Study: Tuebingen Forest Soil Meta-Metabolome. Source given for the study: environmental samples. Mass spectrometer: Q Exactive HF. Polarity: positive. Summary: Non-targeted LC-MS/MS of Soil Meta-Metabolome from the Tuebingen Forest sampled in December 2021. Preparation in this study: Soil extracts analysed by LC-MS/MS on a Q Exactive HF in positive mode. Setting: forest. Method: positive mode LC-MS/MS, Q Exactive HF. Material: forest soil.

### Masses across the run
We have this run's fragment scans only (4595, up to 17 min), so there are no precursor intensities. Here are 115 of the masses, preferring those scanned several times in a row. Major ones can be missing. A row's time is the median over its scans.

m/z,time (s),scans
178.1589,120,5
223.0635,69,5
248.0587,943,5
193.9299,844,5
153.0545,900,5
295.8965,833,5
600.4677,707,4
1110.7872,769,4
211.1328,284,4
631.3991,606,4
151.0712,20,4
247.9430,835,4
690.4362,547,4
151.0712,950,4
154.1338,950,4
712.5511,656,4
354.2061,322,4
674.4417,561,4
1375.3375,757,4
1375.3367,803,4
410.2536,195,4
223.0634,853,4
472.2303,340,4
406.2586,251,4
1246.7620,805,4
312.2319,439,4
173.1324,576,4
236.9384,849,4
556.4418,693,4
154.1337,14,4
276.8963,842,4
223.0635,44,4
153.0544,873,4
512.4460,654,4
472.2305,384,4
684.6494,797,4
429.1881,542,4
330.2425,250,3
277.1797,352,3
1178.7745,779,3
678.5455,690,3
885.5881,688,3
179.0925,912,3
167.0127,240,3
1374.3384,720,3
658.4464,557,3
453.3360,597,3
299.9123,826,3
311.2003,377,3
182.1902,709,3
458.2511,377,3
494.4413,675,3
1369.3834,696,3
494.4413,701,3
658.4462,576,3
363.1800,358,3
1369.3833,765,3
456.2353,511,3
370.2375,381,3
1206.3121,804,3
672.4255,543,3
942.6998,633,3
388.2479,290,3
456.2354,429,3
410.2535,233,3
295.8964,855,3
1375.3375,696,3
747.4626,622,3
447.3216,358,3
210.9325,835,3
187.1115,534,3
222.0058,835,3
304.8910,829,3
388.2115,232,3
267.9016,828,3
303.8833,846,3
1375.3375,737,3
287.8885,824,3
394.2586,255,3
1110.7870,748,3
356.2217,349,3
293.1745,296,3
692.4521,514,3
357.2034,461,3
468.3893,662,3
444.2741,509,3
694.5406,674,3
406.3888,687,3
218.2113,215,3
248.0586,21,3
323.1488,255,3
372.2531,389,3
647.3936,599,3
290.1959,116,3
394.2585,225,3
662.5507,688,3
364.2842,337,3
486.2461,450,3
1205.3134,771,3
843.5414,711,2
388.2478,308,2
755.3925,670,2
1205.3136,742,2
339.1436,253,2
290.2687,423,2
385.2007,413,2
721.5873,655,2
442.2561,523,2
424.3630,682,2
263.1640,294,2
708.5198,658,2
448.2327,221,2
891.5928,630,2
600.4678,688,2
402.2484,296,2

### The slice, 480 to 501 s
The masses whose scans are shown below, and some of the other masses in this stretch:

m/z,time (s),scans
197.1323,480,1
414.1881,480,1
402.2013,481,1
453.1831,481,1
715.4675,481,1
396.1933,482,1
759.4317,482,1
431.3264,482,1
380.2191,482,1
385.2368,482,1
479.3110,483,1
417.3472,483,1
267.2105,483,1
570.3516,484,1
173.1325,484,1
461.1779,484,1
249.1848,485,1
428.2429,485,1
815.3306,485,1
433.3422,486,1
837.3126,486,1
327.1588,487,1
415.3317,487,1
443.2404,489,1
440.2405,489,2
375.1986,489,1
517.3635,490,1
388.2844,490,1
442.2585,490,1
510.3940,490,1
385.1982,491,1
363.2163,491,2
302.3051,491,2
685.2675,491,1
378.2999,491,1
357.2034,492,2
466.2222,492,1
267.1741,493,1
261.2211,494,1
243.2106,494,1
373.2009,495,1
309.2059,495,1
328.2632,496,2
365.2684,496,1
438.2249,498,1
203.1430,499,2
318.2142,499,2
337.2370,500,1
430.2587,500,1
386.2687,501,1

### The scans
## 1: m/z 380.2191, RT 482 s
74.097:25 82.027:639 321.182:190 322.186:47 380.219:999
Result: Best ion formula, uncertain: C22H31NNaO3+. (p = 0.61).
Peak assignments:
- 380.219 C22H31NNaO3+ (precursor)
- 321.182 C20H26NaO2+
- 82.027 C2H5NNaO+

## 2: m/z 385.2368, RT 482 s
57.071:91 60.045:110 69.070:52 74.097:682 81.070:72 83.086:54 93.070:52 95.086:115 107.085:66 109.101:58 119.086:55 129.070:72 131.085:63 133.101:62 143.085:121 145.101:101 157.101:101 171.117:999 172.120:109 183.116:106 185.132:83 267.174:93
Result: The ion is C24H33O4+. (p = 0.99). Likely class: Prenol lipids.
Peak assignments:
- 267.174 C19H23O+
- 185.132 C14H17+
- 183.116 C14H15+
- 157.101 C12H13+
- 143.085 C11H11+
- 129.070 C10H9+
- 119.086 C9H11+
- 109.101 C8H13+
- 107.085 C8H11+
- 95.086 C7H11+
- 93.070 C7H9+
- 83.086 C6H11+
- 81.070 C6H9+
- 69.070 C5H9+
- 57.071 C4H9+

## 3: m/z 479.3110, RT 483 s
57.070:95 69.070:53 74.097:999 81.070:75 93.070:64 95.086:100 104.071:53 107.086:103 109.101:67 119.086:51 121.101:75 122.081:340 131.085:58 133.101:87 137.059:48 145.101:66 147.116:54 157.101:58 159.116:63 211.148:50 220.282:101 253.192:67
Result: Best ion formula, uncertain: C26H43N2O6+. (p = 0.60).
Peak assignments:
- 253.192 C14H25N2O2+
- 211.148 C16H19+
- 157.101 C12H13+
- 137.059 C8H9O2+
- 122.081 C4H12NO3+
- 119.086 C9H11+
- 109.101 C8H13+
- 107.086 C8H11+
- 104.071 C4H10NO2+
- 95.086 C7H11+
- 93.070 C7H9+
- 81.070 C6H9+
- 74.097 C4H12N+
- 69.070 C5H9+
- 57.070 C4H9+

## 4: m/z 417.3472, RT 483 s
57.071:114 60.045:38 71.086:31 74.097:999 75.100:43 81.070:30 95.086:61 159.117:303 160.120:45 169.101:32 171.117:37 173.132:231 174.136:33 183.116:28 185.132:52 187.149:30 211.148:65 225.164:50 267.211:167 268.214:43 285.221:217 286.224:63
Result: Small ions: 95.086 C7H11+. No confident formula. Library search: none.

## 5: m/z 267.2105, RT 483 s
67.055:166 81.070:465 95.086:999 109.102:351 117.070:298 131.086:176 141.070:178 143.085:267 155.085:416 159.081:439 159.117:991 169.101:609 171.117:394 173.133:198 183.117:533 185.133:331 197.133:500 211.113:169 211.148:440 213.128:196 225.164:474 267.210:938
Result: The ion is C20H27+. (p = 1.00).
Peak assignments:
- 267.210 C20H27+ (precursor)
- 225.164 C17H21+
- 211.148 C16H19+
- 197.133 C15H17+
- 185.133 C14H17+
- 183.117 C14H15+
- 169.101 C13H13+
- 155.085 C12H11+
- 143.085 C11H11+
- 141.070 C11H9+
- 117.070 C9H9+
- 109.102 C8H13+
- 95.086 C7H11+
- 81.070 C6H9+
- 67.055 C5H7+

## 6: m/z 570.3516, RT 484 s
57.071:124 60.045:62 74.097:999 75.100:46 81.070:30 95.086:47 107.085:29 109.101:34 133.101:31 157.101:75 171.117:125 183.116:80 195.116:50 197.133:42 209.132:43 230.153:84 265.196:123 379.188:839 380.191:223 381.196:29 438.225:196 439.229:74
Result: Small ions: 157.101 C12H13+. No confident formula. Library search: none.

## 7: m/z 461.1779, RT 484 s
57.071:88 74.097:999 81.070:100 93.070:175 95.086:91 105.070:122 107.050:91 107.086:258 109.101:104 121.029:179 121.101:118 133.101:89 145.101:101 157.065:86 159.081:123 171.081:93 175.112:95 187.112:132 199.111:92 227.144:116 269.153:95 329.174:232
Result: Small ions: 109.101 C8H13+, 107.086 C8H11+, 107.050 C7H7O+, 105.070 C8H9+, 95.086 C7H11+, 93.070 C7H9+. No confident formula. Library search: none.

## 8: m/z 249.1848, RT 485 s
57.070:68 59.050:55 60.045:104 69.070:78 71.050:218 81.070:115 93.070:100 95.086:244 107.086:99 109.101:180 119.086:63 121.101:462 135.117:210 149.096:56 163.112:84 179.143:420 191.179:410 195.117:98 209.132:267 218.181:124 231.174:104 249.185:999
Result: The ion is C16H25O2+. (p = 1.00).
Peak assignments:
- 249.185 C16H25O2+ (precursor)
- 231.174 C16H23O+
- 191.179 C14H23+
- 179.143 C12H19O+
- 163.112 C11H15O+
- 149.096 C10H13O+
- 119.086 C9H11+
- 109.101 C8H13+
- 107.086 C8H11+
- 95.086 C7H11+
- 93.070 C7H9+
- 81.070 C6H9+
- 71.050 C4H7O+
- 69.070 C5H9+
- 59.050 C3H7O+
- 57.070 C4H9+

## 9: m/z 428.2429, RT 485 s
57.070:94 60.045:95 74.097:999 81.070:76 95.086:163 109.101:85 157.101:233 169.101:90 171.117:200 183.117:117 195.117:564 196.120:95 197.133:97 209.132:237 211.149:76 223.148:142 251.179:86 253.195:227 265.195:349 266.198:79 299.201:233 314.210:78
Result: Best ion formula, uncertain: C25H34NO5+. (p = 0.60).
Peak assignments:
- 299.201 C20H27O2+
- 265.195 C20H25+
- 253.195 C19H25+
- 251.179 C19H23+
- 223.148 C17H19+
- 211.149 C16H19+
- 209.132 C16H17+
- 197.133 C15H17+
- 195.117 C15H15+
- 183.117 C14H15+
- 169.101 C13H13+
- 157.101 C12H13+
- 109.101 C8H13+
- 95.086 C7H11+
- 81.070 C6H9+
- 74.097 C4H12N+
- 60.045 C2H6NO+
- 57.070 C4H9+

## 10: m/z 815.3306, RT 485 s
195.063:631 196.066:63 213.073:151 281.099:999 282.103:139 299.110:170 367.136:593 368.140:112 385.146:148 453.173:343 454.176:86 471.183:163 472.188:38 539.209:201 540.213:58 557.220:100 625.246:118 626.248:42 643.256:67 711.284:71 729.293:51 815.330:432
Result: Likely CC(O)CC(=O)OC(C)CC(=O)OC(C)CC(=O)OC(C)CC(=O)OC(C)CC(=O)OC(C)CC(=O)OC(C)CC(=O)OC(C)CC(=O)OC(C)CC(=O)O (C36H56O19, [M+Na]+). (p = 0.78). Likely class: Carboxylic acids and derivatives.
Structure candidates for C36H56O19 [M+Na]+, most likely first:
- CC(O)CC(=O)OC(C)CC(=O)OC(C)CC(=O)OC(C)CC(=O)OC(C)CC(=O)OC(C)CC(=O)OC(C)CC(=O)OC(C)CC(=O)OC(C)CC(=O)O: 78%
- something else: 22%
Peak assignments:
- 815.330 C36H56NaO19+ (precursor)
- 729.293 C32H50NaO17+
- 711.284 C32H48NaO16+
- 625.246 C28H42NaO14+
- 557.220 C24H38NaO13+
- 539.209 C24H36NaO12+
- 471.183 C20H32NaO11+
- 453.173 C20H30NaO10+
- 385.146 C16H26NaO9+
- 367.136 C16H24NaO8+
- 299.110 C12H20NaO7+
- 281.099 C12H18NaO6+
- 213.073 C8H14NaO5+
- 195.063 C8H12NaO4+

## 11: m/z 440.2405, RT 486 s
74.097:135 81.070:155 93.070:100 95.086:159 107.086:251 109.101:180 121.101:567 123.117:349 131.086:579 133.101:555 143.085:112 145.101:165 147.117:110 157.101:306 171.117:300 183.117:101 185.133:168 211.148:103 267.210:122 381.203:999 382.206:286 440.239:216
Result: Small ions: 157.101 C12H13+, 143.085 C11H11+, 123.117 C9H15+, 109.101 C8H13+, 107.086 C8H11+, 95.086 C7H11+, 93.070 C7H9+, 81.070 C6H9+. Ranked ion formulas (unconfirmed): C19H39NO8P+ 0.20. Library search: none.

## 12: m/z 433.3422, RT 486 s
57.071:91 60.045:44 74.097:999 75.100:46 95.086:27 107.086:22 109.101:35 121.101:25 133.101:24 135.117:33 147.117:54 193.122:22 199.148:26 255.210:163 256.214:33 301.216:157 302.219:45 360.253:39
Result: Best ion formula, uncertain: C26H45N2O3+. (p = 0.59).
Peak assignments:
- 301.216 C20H29O2+
- 255.210 C19H27+
- 74.097 C4H12N+
- 60.045 C2H6NO+
- 57.071 C4H9+

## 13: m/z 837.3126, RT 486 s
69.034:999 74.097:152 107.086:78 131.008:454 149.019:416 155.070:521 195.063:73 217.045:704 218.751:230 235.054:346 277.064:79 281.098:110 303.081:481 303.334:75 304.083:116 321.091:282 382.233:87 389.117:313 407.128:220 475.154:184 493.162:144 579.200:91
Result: Comes out with scan 10, and together they fit one molecule, C36H56O19, as [M+Na]+ there and [M+2Na-H]+ here. Without that clue: Small ions: 155.070 C8H11O3+, 107.086 C8H11+, 74.097 C4H12N+. No confident formula. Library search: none.

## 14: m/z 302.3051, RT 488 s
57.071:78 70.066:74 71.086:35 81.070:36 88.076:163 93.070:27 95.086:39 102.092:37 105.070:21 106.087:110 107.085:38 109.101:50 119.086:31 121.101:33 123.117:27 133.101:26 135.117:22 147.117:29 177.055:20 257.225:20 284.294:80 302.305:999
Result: The ion is C18H40NO2+. (p = 1.00).
Peak assignments:
- 302.305 C18H40NO2+ (precursor)
- 284.294 C18H38NO+
- 123.117 C9H15+
- 109.101 C8H13+
- 107.085 C8H11+
- 95.086 C7H11+
- 93.070 C7H9+
- 81.070 C6H9+
- 71.086 C5H11+
- 57.071 C4H9+

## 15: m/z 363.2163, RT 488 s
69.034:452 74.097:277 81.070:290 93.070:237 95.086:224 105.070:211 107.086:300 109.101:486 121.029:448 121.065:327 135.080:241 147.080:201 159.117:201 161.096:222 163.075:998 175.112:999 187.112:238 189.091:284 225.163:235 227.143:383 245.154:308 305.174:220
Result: Ion C21H31O5+, likely [M+H]+ of C21H30O5; structure open. (p = 0.98).
Peak assignments:
- 305.174 C18H25O4+
- 245.154 C16H21O2+
- 227.143 C16H19O+
- 225.163 C17H21+
- 189.091 C12H13O2+
- 187.112 C13H15O+
- 175.112 C12H15O+
- 163.075 C10H11O2+
- 161.096 C11H13O+
- 147.080 C10H11O+
- 135.080 C9H11O+
- 121.065 C8H9O+
- 121.029 C7H5O2+
- 109.101 C8H13+
- 107.086 C8H11+
- 105.070 C8H9+
- 95.086 C7H11+
- 93.070 C7H9+
- 81.070 C6H9+
- 69.034 C4H5O+

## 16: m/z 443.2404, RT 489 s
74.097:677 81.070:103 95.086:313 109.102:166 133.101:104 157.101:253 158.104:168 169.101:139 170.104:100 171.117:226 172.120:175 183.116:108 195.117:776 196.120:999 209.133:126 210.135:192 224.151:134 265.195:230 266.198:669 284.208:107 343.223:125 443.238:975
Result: Small ions: 172.120 C6H14N5O+, 170.104 C6H12N5O+, 169.101 C13H13+, 157.101 C12H13+, 109.102 C8H13+, 95.086 C7H11+, 81.070 C6H9+. No confident formula. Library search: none.

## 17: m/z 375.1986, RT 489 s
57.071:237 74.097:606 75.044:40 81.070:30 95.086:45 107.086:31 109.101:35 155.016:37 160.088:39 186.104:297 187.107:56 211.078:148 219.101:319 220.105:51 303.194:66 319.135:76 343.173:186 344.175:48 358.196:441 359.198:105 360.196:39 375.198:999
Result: Mass differences fit CH4O to 343.173, C4H8 to 319.135. Small ions: 109.101 C8H13+, 107.086 C8H11+, 95.086 C7H11+, 75.044 C3H7O2+. No confident formula. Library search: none.

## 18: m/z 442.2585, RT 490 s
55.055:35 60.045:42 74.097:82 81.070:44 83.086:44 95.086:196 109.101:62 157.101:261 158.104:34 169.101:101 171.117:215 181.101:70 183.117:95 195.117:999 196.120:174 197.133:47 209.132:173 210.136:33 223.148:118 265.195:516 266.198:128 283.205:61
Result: Best ion formula, uncertain: C26H36NO5+. (p = 0.65).
Peak assignments:
- 283.205 C20H27O+
- 265.195 C20H25+
- 223.148 C17H19+
- 209.132 C16H17+
- 197.133 C15H17+
- 195.117 C15H15+
- 183.117 C14H15+
- 181.101 C14H13+
- 169.101 C13H13+
- 157.101 C12H13+
- 109.101 C8H13+
- 95.086 C7H11+
- 83.086 C6H11+
- 81.070 C6H9+
- 74.097 C4H12N+
- 60.045 C2H6NO+

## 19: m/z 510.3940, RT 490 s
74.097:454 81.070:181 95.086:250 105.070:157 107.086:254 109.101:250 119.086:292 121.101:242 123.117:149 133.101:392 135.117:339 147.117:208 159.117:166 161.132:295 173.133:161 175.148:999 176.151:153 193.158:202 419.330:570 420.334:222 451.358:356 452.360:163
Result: Best ion formula, uncertain: C33H52NO3+. Another ion of the same compound would help confirm this. (p = 0.85).
Peak assignments:
- 451.358 C31H47O2+
- 419.330 C30H43O+
- 193.158 C13H21O+
- 175.148 C13H19+
- 161.132 C12H17+
- 123.117 C9H15+
- 119.086 C9H11+
- 109.101 C8H13+
- 107.086 C8H11+
- 105.070 C8H9+
- 95.086 C7H11+
- 81.070 C6H9+
- 74.097 C4H12N+

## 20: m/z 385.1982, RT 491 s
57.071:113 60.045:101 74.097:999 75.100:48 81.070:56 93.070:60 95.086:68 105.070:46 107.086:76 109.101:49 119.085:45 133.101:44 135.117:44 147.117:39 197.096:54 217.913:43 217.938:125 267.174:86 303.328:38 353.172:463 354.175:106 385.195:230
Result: Comes out with scan 15, and the two masses fit one molecule, C21H30O5, as [M+H]+ there and [M+Na]+ here. The ion is then C21H30NaO5+.

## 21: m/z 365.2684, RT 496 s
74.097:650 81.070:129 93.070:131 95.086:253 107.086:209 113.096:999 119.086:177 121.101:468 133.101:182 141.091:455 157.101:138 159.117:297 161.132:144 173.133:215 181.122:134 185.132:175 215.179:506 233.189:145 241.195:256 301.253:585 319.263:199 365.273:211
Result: Ion C22H37O4+, likely [M+H]+ of C22H36O4; structure open. (p = 0.88).
Peak assignments:
- 319.263 C21H35O2+
- 301.253 C21H33O+
- 215.179 C16H23+
- 185.132 C14H17+
- 181.122 C11H17O2+
- 161.132 C12H17+
- 157.101 C12H13+
- 141.091 C8H13O2+
- 119.086 C9H11+
- 113.096 C7H13O+
- 107.086 C8H11+
- 95.086 C7H11+
- 93.070 C7H9+
- 81.070 C6H9+

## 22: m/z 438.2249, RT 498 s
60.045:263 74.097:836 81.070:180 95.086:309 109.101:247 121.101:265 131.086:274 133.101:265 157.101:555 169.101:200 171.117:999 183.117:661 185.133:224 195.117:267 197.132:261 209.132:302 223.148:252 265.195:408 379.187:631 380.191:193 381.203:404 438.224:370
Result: Best ion formula, uncertain: C24H33NNaO5+. Another ion of the same compound would help confirm this. (p = 0.86).
Peak assignments:
- 438.224 C24H33NNaO5+ (precursor)
- 381.203 C22H30NaO4+
- 379.187 C22H28NaO4+
- 265.195 C20H25+
- 223.148 C17H19+
- 209.132 C16H17+
- 197.132 C15H17+
- 195.117 C15H15+
- 185.133 C14H17+
- 183.117 C14H15+
- 169.101 C13H13+
- 157.101 C12H13+
- 109.101 C8H13+
- 95.086 C7H11+
- 81.070 C6H9+
- 74.097 C4H12N+
- 60.045 C2H6NO+

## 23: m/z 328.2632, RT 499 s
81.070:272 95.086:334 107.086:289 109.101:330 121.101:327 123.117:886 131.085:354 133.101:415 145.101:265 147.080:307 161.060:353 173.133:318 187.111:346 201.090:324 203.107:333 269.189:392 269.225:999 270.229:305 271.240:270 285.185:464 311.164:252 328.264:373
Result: The ion is C22H34NO+. Another ion of the same compound would help confirm this. (p = 0.94).
Peak assignments:
- 328.264 C22H34NO+ (precursor)
- 269.189 C19H25O+
- 187.111 C13H15O+
- 147.080 C10H11O+
- 123.117 C9H15+
- 109.101 C8H13+
- 107.086 C8H11+
- 95.086 C7H11+
- 81.070 C6H9+

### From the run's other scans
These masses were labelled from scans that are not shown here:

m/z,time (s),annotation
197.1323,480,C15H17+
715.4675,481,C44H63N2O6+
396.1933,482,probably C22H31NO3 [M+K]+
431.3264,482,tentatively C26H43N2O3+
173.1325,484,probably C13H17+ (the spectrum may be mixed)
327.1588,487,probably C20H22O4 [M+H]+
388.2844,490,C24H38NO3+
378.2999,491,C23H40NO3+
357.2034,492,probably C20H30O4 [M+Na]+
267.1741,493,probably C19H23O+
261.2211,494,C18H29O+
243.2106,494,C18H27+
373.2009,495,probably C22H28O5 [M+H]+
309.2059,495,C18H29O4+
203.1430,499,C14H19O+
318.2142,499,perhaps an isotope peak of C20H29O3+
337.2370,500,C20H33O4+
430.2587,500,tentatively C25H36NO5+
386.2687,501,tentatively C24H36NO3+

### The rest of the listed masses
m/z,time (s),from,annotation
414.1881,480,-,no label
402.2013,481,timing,probably [M+2Na-H]+ of the molecule that gives 396.1933 (C22H31NO3)
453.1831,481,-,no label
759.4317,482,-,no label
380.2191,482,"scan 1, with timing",probably [M+Na]+ of the molecule that gives 396.1933 (C22H31NO3)
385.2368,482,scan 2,C24H33O4+
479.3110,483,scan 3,tentatively C26H43N2O6+
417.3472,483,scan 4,no label
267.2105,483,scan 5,C20H27+
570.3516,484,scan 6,no label
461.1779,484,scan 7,no label
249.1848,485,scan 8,C16H25O2+
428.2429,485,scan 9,tentatively C25H34NO5+
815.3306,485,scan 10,"likely CC(O)CC(=O)OC(C)CC(=O)OC(C)CC(=O)OC(C)CC(=O)OC(C)CC(=O)OC(C)CC(=O)OC(C)CC(=O)OC(C)CC(=O)OC(C)CC(=O)O, C36H56O19 [M+Na]+, usually a lab contaminant"
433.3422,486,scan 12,tentatively C26H45N2O3+
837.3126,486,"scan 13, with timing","probably [M+2Na-H]+ of the molecule that gives 815.3306 (C36H56O19), usually a lab contaminant"
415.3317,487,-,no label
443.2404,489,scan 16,no label
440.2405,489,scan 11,no label
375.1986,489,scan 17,no label
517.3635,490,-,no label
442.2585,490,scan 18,tentatively C26H36NO5+
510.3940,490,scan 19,tentatively C33H52NO3+
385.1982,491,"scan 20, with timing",probably [M+Na]+ of the molecule that gives 363.2163 (C21H30O5)
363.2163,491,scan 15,probably C21H30O5 [M+H]+
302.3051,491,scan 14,C18H40NO2+
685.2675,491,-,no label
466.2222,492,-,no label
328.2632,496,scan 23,probably C22H34NO+
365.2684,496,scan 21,probably C22H36O4 [M+H]+
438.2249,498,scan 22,tentatively C24H33NNaO5+

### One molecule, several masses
- At 482 s, 3 masses probably come from one molecule, C22H31NO3: 396.1933 [M+K]+, 380.2191 [M+Na]+ and 402.2013 [M+2Na-H]+.
- At 485 s, 2 masses probably come from one molecule, likely CC(O)CC(=O)OC(C)CC(=O)OC(C)CC(=O)OC(C)CC(=O)OC(C)CC(=O)OC(C)CC(=O)OC(C)CC(=O)OC(C)CC(=O)OC(C)CC(=O)O (C36H56O19), usually a lab contaminant: 815.3306 [M+Na]+ and 837.3126 [M+2Na-H]+.
- At 491 s, 2 masses probably come from one molecule, C21H30O5: 363.2163 [M+H]+ and 385.1982 [M+Na]+.